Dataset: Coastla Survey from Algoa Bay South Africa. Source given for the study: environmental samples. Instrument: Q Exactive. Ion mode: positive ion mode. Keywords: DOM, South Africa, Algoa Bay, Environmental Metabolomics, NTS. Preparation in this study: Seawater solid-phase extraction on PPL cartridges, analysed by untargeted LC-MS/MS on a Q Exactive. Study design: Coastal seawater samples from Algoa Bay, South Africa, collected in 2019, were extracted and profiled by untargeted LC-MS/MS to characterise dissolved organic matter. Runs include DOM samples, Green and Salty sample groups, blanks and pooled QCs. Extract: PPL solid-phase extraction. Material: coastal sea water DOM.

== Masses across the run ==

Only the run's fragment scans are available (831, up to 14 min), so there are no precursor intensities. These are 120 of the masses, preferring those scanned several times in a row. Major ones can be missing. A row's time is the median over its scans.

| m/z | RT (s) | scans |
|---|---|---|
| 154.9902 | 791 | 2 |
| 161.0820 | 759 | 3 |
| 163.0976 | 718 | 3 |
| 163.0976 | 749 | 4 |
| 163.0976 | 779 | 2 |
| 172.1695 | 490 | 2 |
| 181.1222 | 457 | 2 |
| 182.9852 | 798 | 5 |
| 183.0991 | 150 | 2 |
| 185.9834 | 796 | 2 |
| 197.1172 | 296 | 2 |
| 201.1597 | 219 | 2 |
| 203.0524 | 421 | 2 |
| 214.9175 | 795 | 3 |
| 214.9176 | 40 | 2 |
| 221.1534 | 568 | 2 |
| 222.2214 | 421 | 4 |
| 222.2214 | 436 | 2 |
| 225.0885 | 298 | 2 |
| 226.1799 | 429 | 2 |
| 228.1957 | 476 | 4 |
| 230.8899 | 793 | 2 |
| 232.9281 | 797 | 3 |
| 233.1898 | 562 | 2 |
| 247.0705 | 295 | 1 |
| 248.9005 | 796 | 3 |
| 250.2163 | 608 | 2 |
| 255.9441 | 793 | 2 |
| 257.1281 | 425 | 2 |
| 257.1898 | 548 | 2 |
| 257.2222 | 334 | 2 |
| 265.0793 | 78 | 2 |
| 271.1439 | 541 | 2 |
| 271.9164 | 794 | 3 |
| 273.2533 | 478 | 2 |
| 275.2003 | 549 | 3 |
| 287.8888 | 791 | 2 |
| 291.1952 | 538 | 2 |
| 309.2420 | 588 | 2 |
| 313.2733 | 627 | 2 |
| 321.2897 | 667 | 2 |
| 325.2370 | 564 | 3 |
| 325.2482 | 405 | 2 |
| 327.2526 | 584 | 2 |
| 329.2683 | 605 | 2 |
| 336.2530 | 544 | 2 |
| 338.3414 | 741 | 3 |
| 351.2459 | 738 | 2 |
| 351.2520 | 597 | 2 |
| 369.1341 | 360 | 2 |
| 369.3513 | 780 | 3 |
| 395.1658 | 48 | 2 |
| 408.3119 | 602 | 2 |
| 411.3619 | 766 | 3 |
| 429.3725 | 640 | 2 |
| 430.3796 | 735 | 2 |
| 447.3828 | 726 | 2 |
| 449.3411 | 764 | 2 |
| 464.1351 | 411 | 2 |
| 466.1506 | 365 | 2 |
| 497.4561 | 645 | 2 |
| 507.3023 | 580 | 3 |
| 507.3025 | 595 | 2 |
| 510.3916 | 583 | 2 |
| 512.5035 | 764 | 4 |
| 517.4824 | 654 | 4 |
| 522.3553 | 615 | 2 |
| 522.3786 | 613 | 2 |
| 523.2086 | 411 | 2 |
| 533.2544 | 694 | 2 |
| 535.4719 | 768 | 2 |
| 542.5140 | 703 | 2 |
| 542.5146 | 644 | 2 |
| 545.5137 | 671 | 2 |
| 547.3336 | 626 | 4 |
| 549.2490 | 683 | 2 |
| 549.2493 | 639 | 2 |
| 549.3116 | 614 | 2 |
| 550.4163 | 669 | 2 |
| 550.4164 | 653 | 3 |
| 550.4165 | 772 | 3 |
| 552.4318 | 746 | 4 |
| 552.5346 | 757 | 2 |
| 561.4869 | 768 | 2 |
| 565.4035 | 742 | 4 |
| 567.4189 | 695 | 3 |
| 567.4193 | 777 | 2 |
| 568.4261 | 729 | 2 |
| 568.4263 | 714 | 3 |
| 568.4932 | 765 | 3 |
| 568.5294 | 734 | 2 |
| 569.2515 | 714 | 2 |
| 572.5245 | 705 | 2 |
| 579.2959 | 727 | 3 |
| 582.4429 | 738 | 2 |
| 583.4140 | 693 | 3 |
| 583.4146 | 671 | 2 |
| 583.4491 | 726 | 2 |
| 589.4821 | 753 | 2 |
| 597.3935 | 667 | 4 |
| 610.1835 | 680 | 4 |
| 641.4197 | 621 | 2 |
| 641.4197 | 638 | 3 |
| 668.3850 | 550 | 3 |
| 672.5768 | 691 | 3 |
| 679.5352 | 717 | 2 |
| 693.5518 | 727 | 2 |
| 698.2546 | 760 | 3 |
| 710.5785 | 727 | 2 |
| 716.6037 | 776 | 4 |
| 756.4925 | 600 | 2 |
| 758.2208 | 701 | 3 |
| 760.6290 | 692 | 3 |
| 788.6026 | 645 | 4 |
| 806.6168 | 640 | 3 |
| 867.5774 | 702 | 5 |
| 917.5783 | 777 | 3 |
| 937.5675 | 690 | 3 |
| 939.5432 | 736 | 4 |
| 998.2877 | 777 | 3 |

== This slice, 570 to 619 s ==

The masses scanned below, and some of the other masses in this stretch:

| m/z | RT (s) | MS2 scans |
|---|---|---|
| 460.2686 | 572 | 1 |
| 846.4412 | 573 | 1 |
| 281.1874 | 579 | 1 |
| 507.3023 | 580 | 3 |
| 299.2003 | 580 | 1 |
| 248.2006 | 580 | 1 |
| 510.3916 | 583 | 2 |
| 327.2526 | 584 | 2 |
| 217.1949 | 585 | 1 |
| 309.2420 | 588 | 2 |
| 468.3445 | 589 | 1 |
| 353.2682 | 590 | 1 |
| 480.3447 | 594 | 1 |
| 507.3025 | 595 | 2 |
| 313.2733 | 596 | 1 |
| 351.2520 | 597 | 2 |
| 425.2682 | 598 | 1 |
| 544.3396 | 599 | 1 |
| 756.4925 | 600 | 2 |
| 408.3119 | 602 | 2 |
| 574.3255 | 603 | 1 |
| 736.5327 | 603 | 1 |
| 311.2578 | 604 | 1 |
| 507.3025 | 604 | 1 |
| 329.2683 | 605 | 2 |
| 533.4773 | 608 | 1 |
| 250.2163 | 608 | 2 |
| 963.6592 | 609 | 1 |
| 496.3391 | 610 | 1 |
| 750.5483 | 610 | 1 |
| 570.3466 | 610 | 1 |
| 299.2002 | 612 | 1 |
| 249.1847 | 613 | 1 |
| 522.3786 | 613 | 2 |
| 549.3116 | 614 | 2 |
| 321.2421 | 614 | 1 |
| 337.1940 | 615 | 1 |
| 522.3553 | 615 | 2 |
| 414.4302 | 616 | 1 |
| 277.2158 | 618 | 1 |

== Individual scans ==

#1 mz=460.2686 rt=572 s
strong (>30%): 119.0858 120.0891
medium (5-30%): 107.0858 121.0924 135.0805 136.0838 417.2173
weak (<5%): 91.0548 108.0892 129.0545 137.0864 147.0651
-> Fragments with one fitting formula: 135.0805 C9H11O+, 119.0858 C9H11+, 107.0858 C8H11+. No formula scored well. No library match.

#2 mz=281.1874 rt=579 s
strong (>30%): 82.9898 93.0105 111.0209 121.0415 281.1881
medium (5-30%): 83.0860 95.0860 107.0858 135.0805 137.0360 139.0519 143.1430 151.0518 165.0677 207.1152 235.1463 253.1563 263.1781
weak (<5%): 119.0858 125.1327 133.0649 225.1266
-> Best ion formula, uncertain: C13H30O4P+. (p = 0.53).
Peak formulas, by exact mass:
  82.9898 H4O3P+
  83.0860 C6H11+
  95.0860 C7H11+
  107.0858 C8H11+
  111.0209 C2H8O3P+
  135.0805 C9H11O+
  137.0360 C4H10O3P+
  139.0519 C4H12O3P+
  143.1430 C9H19O+
  151.0518 C5H12O3P+
  165.0677 C6H14O3P+
  207.1152 C9H20O3P+
  235.1463 C11H24O3P+
  253.1563 C11H26O4P+
  263.1781 C13H28O3P+
  281.1881 C13H30O4P+ precursor
Candidates for C13H29O4P [M+H]+, with the chance of each:
  1-[methoxy(methyl)phosphoryl]oxy-3-propyloctan-2-ol, CCCCCC(CCC)C(O)COP(C)(=O)OC: 0.08
  1-diethoxyphosphorylnonan-1-ol, CCCCCCCCC(O)P(=O)(OCC)OCC: 0.08
  none of these: 0.84

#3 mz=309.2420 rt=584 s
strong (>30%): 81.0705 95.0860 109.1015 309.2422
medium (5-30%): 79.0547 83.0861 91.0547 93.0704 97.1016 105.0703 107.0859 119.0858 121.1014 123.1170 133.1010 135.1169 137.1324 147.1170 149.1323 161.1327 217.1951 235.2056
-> Ion formula C19H33O3+; adduct and structure open. (p = 1.00).
Peak formulas, by exact mass:
  79.0547 C6H7+
  81.0705 C6H9+
  83.0861 C6H11+
  91.0547 C7H7+
  93.0704 C7H9+
  95.0860 C7H11+
  97.1016 C7H13+
  105.0703 C8H9+
  107.0859 C8H11+
  109.1015 C8H13+
  119.0858 C9H11+
  123.1170 C9H15+
  133.1010 C10H13+
  135.1169 C10H15+
  137.1324 C10H17+
  147.1170 C11H15+
  149.1323 C11H17+
  161.1327 C12H17+
  217.1951 C16H25+
  235.2056 C16H27O+
  309.2422 C19H33O3+ precursor

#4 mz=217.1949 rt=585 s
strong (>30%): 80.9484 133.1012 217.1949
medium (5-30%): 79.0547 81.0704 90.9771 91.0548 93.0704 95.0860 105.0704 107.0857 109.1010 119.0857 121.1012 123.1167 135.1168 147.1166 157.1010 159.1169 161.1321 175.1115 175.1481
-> Ion formula C16H25+; adduct and structure open. (p = 1.00).
Peak formulas, by exact mass:
  79.0547 C6H7+
  81.0704 C6H9+
  91.0548 C7H7+
  93.0704 C7H9+
  95.0860 C7H11+
  105.0704 C8H9+
  107.0857 C8H11+
  109.1010 C8H13+
  119.0857 C9H11+
  123.1167 C9H15+
  133.1012 C10H13+
  135.1168 C10H15+
  147.1166 C11H15+
  159.1169 C12H15+
  161.1321 C12H17+
  175.1481 C13H19+
  217.1949 C16H25+ precursor

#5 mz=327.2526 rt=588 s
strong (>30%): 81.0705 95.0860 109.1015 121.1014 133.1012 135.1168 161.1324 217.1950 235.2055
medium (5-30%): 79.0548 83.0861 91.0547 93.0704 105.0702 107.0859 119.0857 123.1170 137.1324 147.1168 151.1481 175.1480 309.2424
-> Tentatively the lipid MG 16:2 (C19H34O4, [M+H]+). (p = 0.68).
Peak formulas, by exact mass:
  79.0548 C6H7+
  81.0705 C6H9+
  83.0861 C6H11+
  91.0547 C7H7+
  93.0704 C7H9+
  95.0860 C7H11+
  105.0702 C8H9+
  107.0859 C8H11+
  109.1015 C8H13+
  119.0857 C9H11+
  123.1170 C9H15+
  133.1012 C10H13+
  135.1168 C10H15+
  137.1324 C10H17+
  147.1168 C11H15+
  151.1481 C11H19+
  161.1324 C12H17+
  175.1480 C13H19+
  217.1950 C16H25+
  235.2055 C16H27O+
  309.2424 C19H33O3+

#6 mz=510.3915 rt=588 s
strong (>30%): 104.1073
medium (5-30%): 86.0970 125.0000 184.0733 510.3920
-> Probably LPC O-18:0, C26H56NO6P, as [M+H]+. (p = 0.77).
Peak formulas, by exact mass:
  86.0970 C5H12N+
  104.1073 C5H14NO+
  125.0000 C2H6O4P+
  184.0733 C5H15NO4P+
  510.3920 C26H57NO6P+ precursor

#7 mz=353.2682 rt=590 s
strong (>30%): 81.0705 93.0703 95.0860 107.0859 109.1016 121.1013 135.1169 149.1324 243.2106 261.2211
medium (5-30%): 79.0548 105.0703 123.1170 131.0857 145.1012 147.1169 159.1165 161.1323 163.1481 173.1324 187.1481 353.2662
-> Lipid MG 18:3 (C21H36O4, [M+H]+); chains and positions are not fixed. (p = 0.92).
Peak formulas, by exact mass:
  79.0548 C6H7+
  81.0705 C6H9+
  93.0703 C7H9+
  95.0860 C7H11+
  105.0703 C8H9+
  107.0859 C8H11+
  109.1016 C8H13+
  123.1170 C9H15+
  131.0857 C10H11+
  135.1169 C10H15+
  145.1012 C11H13+
  147.1169 C11H15+
  149.1324 C11H17+
  159.1165 C12H15+
  161.1323 C12H17+
  163.1481 C12H19+
  173.1324 C13H17+
  187.1481 C14H19+
  243.2106 C18H27+
  261.2211 C18H29O+
  353.2662 C21H37O4+ precursor

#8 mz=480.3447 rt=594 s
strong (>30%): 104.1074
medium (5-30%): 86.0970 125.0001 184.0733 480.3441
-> Ion formula C24H51NO6P+; adduct and structure open. (p = 1.00).
Peak formulas, by exact mass:
  86.0970 C5H12N+
  104.1074 C5H14NO+
  125.0001 C2H6O4P+
  184.0733 C5H15NO4P+
  480.3441 C24H51NO6P+ precursor

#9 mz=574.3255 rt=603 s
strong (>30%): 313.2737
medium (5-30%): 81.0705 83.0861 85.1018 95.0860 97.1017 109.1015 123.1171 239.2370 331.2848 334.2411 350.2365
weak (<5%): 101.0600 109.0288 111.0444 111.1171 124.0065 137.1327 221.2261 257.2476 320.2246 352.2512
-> Tentatively the lipid SQMG 16:0 (C25H48O11S, [M+NH4]+). (p = 0.59).
Peak formulas, by exact mass:
  81.0705 C6H9+
  83.0861 C6H11+
  85.1018 C6H13+
  95.0860 C7H11+
  97.1017 C7H13+
  109.1015 C8H13+
  123.1171 C9H15+
  239.2370 C16H31O+
  257.2476 C16H33O2+
  313.2737 C19H37O3+
  331.2848 C19H39O4+
  334.2411 C17H36NO3S+
  350.2365 C17H36NO4S+

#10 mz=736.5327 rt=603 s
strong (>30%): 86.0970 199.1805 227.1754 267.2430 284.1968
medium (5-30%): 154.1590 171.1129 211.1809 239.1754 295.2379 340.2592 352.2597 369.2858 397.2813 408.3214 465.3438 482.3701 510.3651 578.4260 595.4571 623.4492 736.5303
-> C38H70N7O7+; most likely C38H69N7O7 as [M+H]+. No structure assigned. (p = 0.94). Class: Carboxylic acids and derivatives.
Peak formulas, by exact mass:
  86.0970 C5H12N+
  154.1590 C10H20N+
  171.1129 C8H15N2O2+
  199.1805 C11H23N2O+
  211.1809 C12H23N2O+
  227.1754 C12H23N2O2+
  239.1754 C13H23N2O2+
  267.2430 C16H31N2O+
  284.1968 C14H26N3O3+
  295.2379 C17H31N2O2+
  352.2597 C19H34N3O3+
  397.2813 C20H37N4O4+
  465.3438 C25H45N4O4+
  482.3701 C25H48N5O4+
  510.3651 C26H48N5O5+
  578.4260 C26H56N7O7+
  623.4492 C32H59N6O6+
  736.5303 C38H70N7O7+ precursor

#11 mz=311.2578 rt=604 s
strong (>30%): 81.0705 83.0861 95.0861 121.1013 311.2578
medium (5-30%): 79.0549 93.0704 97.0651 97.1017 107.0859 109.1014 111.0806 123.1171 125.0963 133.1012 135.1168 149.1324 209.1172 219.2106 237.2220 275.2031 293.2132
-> Ion formula C19H35O3+; adduct and structure open. May be an in-source fragment. (p = 1.00).
Peak formulas, by exact mass:
  79.0549 C6H7+
  81.0705 C6H9+
  83.0861 C6H11+
  93.0704 C7H9+
  95.0861 C7H11+
  97.0651 C6H9O+
  97.1017 C7H13+
  107.0859 C8H11+
  109.1014 C8H13+
  111.0806 C7H11O+
  123.1171 C9H15+
  125.0963 C8H13O+
  133.1012 C10H13+
  135.1168 C10H15+
  149.1324 C11H17+
  219.2106 C16H27+
  237.2220 C16H29O+
  311.2578 C19H35O3+ precursor

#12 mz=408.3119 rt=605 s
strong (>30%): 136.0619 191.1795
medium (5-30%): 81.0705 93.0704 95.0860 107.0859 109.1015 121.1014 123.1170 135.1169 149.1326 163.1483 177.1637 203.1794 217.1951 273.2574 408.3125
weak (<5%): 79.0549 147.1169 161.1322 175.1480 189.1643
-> C25H38N5+; most likely C25H37N5 as [M+H]+. No structure assigned. (p = 0.87).
Peak formulas, by exact mass:
  79.0549 C6H7+
  81.0705 C6H9+
  93.0704 C7H9+
  95.0860 C7H11+
  107.0859 C8H11+
  109.1015 C8H13+
  123.1170 C9H15+
  135.1169 C10H15+
  136.0619 C5H6N5+
  149.1326 C11H17+
  163.1483 C12H19+
  177.1637 C13H21+
  191.1795 C14H23+
  203.1794 C15H23+
  217.1951 C16H25+
  273.2574 C20H33+
  408.3125 C25H38N5+ precursor
Candidates for C25H37N5 [M+H]+, with the chance of each:
  C=C1CCC2C(C)(C)CCCC2(C)C1CCC(C)=CCn1cnc2ncnc(N)c21 (in silico): 0.07
  CC(C)=CCCC(C)=CCCC(C)=CCCC(C)=CCn1cnc2ncnc(N)c21: 0.05
  CC(=CCn1cnc2ncnc(N)c21)CCC1(C)C(C)CCC2(C)C(C)=CCCC21 (in silico): 0.04
  CC(=CCn1cnc2ncnc(N)c21)CCC1(C)C2=CCCC(C)(C)C2CCC1C (in silico): 0.03
  none of these: 0.81

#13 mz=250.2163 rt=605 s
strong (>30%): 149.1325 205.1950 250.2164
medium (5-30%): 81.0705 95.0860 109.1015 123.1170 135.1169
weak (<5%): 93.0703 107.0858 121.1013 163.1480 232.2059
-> Ion formula C16H28NO+; adduct and structure open. (p = 1.00).
Peak formulas, by exact mass:
  81.0705 C6H9+
  95.0860 C7H11+
  109.1015 C8H13+
  123.1170 C9H15+
  135.1169 C10H15+
  149.1325 C11H17+
  205.1950 C15H25+
  250.2164 C16H28NO+ precursor

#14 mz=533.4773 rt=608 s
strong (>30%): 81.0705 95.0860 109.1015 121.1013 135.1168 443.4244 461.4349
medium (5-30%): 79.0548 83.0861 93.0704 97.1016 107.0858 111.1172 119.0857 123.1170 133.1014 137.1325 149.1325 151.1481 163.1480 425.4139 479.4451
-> C31H65O6+; most likely C31H64O6 as [M+H]+. No structure assigned. (p = 0.81).
Peak formulas, by exact mass:
  79.0548 C6H7+
  81.0705 C6H9+
  83.0861 C6H11+
  93.0704 C7H9+
  95.0860 C7H11+
  97.1016 C7H13+
  107.0858 C8H11+
  109.1015 C8H13+
  111.1172 C8H15+
  119.0857 C9H11+
  123.1170 C9H15+
  133.1014 C10H13+
  135.1168 C10H15+
  137.1325 C10H17+
  149.1325 C11H17+
  151.1481 C11H19+
  163.1480 C12H19+
  443.4244 C31H55O+
  461.4349 C31H57O2+

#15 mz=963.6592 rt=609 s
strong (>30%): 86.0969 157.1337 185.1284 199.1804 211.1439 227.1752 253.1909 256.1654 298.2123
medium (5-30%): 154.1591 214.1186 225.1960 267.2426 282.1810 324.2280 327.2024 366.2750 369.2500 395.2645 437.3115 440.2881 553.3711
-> Fragments with one fitting formula: 157.1337 C8H17N2O+, 154.1591 C10H20N+, 86.0969 C5H12N+. No formula scored well. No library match.

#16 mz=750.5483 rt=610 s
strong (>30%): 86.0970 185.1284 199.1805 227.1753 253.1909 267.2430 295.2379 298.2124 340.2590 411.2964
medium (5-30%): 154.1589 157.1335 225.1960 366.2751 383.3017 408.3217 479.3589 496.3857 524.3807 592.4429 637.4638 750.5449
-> C39H72N7O7+; most likely C39H71N7O7 as [M+H]+. No structure assigned. (p = 0.99). Class: Carboxylic acids and derivatives.
Peak formulas, by exact mass:
  86.0970 C5H12N+
  154.1589 C10H20N+
  157.1335 C8H17N2O+
  185.1284 C9H17N2O2+
  199.1805 C11H23N2O+
  225.1960 C13H25N2O+
  227.1753 C12H23N2O2+
  253.1909 C14H25N2O2+
  267.2430 C16H31N2O+
  295.2379 C17H31N2O2+
  298.2124 C15H28N3O3+
  340.2590 C16H32N6O2+•
  366.2751 C20H36N3O3+
  383.3017 C20H39N4O3+
  496.3857 C26H50N5O4+
  524.3807 C27H50N5O5+
  592.4429 C32H58N5O5+
  750.5449 C39H72N7O7+ precursor
Candidates for C39H71N7O7 [M+H]+, with the chance of each:
  CC(C)CC1NC(=O)C(C)NC(=O)C(CC(C)C)NC(=O)C(CC(C)C)NC(=O)C(CC(C)C)NC(=O)C(CC(C)C)NC(=O)C(CC(C)C)NC1=O (in silico): 0.13
  none of these: 0.87

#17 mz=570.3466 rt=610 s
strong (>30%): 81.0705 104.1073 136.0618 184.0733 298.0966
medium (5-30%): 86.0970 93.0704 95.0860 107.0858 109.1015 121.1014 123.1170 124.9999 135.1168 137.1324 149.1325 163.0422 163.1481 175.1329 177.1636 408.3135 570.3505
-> Fragments with one fitting formula: 163.1481 C12H19+, 149.1325 C11H17+, 137.1324 C10H17+, 136.0618 C5H6N5+, 135.1168 C10H15+, 123.1170 C9H15+, 109.1015 C8H13+, 107.0858 C8H11+, 104.1073 C5H14NO+, 95.0860 C7H11+, 93.0704 C7H9+, 86.0970 C5H12N+, 81.0705 C6H9+. No formula scored well. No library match.

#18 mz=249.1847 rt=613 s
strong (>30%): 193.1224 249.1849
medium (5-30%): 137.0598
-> [M+H]+ of C16H24O2; a weak lead is 3',5'-Bis(tert-butyl)-4'-hydroxyacetophenone, CC(=O)c1cc(C(C)(C)C)c(O)c(C(C)(C)C)c1 or something close to it. (p = 0.56).
Peak formulas, by exact mass:
  137.0598 C8H9O2+
  193.1224 C12H17O2+
  249.1849 C16H25O2+ precursor
Candidates for C16H24O2 [M+H]+, with the chance of each:
  3',5'-Bis(tert-butyl)-4'-hydroxyacetophenone, CC(=O)c1cc(C(C)(C)C)c(O)c(C(C)(C)C)c1: 0.43
  1-(3,5-dibutyl-4-hydroxyphenyl)ethanone, CCCCc1cc(C(C)=O)cc(CCCC)c1O: 0.04
  none of these: 0.53

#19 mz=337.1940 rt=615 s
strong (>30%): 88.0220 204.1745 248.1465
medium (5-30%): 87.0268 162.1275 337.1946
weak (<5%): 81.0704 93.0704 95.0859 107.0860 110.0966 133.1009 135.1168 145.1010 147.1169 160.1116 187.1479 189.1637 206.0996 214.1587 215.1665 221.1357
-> Best ion formula, uncertain: C18H29N2O2S+. (p = 0.53).
Peak formulas, by exact mass:
  87.0268 C4H7S+
  88.0220 C3H6NS+
  95.0859 C7H11+
  135.1168 C10H15+
  162.1275 C11H16N+
  187.1479 C14H19+
  204.1745 C14H22N+
  206.0996 C12H16NS+
  248.1465 C15H22NS+
  337.1946 C18H29N2O2S+ precursor

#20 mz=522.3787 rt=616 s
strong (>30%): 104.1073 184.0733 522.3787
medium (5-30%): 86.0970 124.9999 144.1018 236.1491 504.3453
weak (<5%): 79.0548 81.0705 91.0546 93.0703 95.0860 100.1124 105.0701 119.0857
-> lyso-DGTS or lyso-DGTA betaine lipid; LDGTS 20:4; C30H51NO6; [M+H]+. Double-bond position and branching are not determined.
Peak formulas, by exact mass:
  100.1124 C6H14N+
  144.1018 C7H14NO2+
  236.1491 C10H22NO5+
  522.3787 C30H52NO6+ precursor

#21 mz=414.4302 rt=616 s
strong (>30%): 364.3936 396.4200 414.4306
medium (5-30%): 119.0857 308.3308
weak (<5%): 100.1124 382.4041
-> C26H56NO2+; most likely C26H55NO2 as [M+H]+. No structure assigned. (p = 0.98).
Peak formulas, by exact mass:
  100.1124 C6H14N+
  364.3936 C25H50N+
  396.4200 C26H54NO+
  414.4306 C26H56NO2+ precursor

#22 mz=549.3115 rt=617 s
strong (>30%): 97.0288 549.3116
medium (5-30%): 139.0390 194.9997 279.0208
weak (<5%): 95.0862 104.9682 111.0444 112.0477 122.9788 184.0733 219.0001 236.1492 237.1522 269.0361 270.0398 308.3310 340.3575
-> Fragments with one fitting formula: 139.0390 C7H7O3+, 111.0444 C6H7O2+, 97.0288 C5H5O2+. No formula scored well. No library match.

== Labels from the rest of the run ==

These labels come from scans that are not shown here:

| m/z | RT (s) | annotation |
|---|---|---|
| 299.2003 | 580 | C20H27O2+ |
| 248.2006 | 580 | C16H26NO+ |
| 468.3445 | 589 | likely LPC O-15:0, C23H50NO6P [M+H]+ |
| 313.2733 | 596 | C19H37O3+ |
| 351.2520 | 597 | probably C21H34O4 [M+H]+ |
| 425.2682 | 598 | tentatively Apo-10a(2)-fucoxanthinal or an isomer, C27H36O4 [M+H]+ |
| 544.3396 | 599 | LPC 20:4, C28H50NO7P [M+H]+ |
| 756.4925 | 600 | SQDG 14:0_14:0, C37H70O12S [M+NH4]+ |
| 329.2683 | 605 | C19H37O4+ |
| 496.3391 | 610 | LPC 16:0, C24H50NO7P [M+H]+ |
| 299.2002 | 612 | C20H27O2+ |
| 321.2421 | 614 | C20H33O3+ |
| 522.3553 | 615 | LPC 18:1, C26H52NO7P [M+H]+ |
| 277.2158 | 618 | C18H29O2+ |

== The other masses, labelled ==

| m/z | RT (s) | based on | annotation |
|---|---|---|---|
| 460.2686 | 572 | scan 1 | unlabelled |
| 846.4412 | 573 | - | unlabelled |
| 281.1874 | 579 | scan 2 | tentatively C13H30O4P+ |
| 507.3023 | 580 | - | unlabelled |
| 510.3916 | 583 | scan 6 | likely LPC O-18:0, C26H56NO6P [M+H]+ |
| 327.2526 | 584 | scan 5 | tentatively MG 16:2, C19H34O4 [M+H]+ |
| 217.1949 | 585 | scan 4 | C16H25+ |
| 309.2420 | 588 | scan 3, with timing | probably [M+H-H2O]+ of the molecule that gives 327.2526 (tentatively MG 16:2) |
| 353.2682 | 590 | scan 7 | MG 18:3, C21H36O4 [M+H]+ |
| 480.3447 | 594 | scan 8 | C24H51NO6P+ |
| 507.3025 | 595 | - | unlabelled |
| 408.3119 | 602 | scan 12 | probably C25H37N5 [M+H]+ |
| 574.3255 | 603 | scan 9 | tentatively SQMG 16:0, C25H48O11S [M+NH4]+ |
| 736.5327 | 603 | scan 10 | probably C38H69N7O7 [M+H]+ |
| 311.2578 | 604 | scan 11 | C19H35O3+ |
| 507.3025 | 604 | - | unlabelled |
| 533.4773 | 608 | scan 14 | probably C31H64O6 [M+H]+ |
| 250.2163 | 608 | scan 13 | C16H28NO+ |
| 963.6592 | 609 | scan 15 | unlabelled |
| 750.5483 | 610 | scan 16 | probably C39H71N7O7 [M+H]+ |
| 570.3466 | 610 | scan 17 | unlabelled |
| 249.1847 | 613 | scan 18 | tentatively 3',5'-Bis(tert-butyl)-4'-hydroxyacetophenone or an isomer, C16H24O2 [M+H]+, usually a lab contaminant |
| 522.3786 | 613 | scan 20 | LDGTS 20:4, C30H51NO6 [M+H]+ |
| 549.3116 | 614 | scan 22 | unlabelled |
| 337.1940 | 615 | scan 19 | tentatively C18H29N2O2S+ |
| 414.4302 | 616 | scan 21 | probably C26H55NO2 [M+H]+ |

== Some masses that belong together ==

- At 584 s, 2 masses probably come from one molecule, tentatively MG 16:2 (C19H34O4): 327.2526 [M+H]+ and 309.2420 [M+H-H2O]+.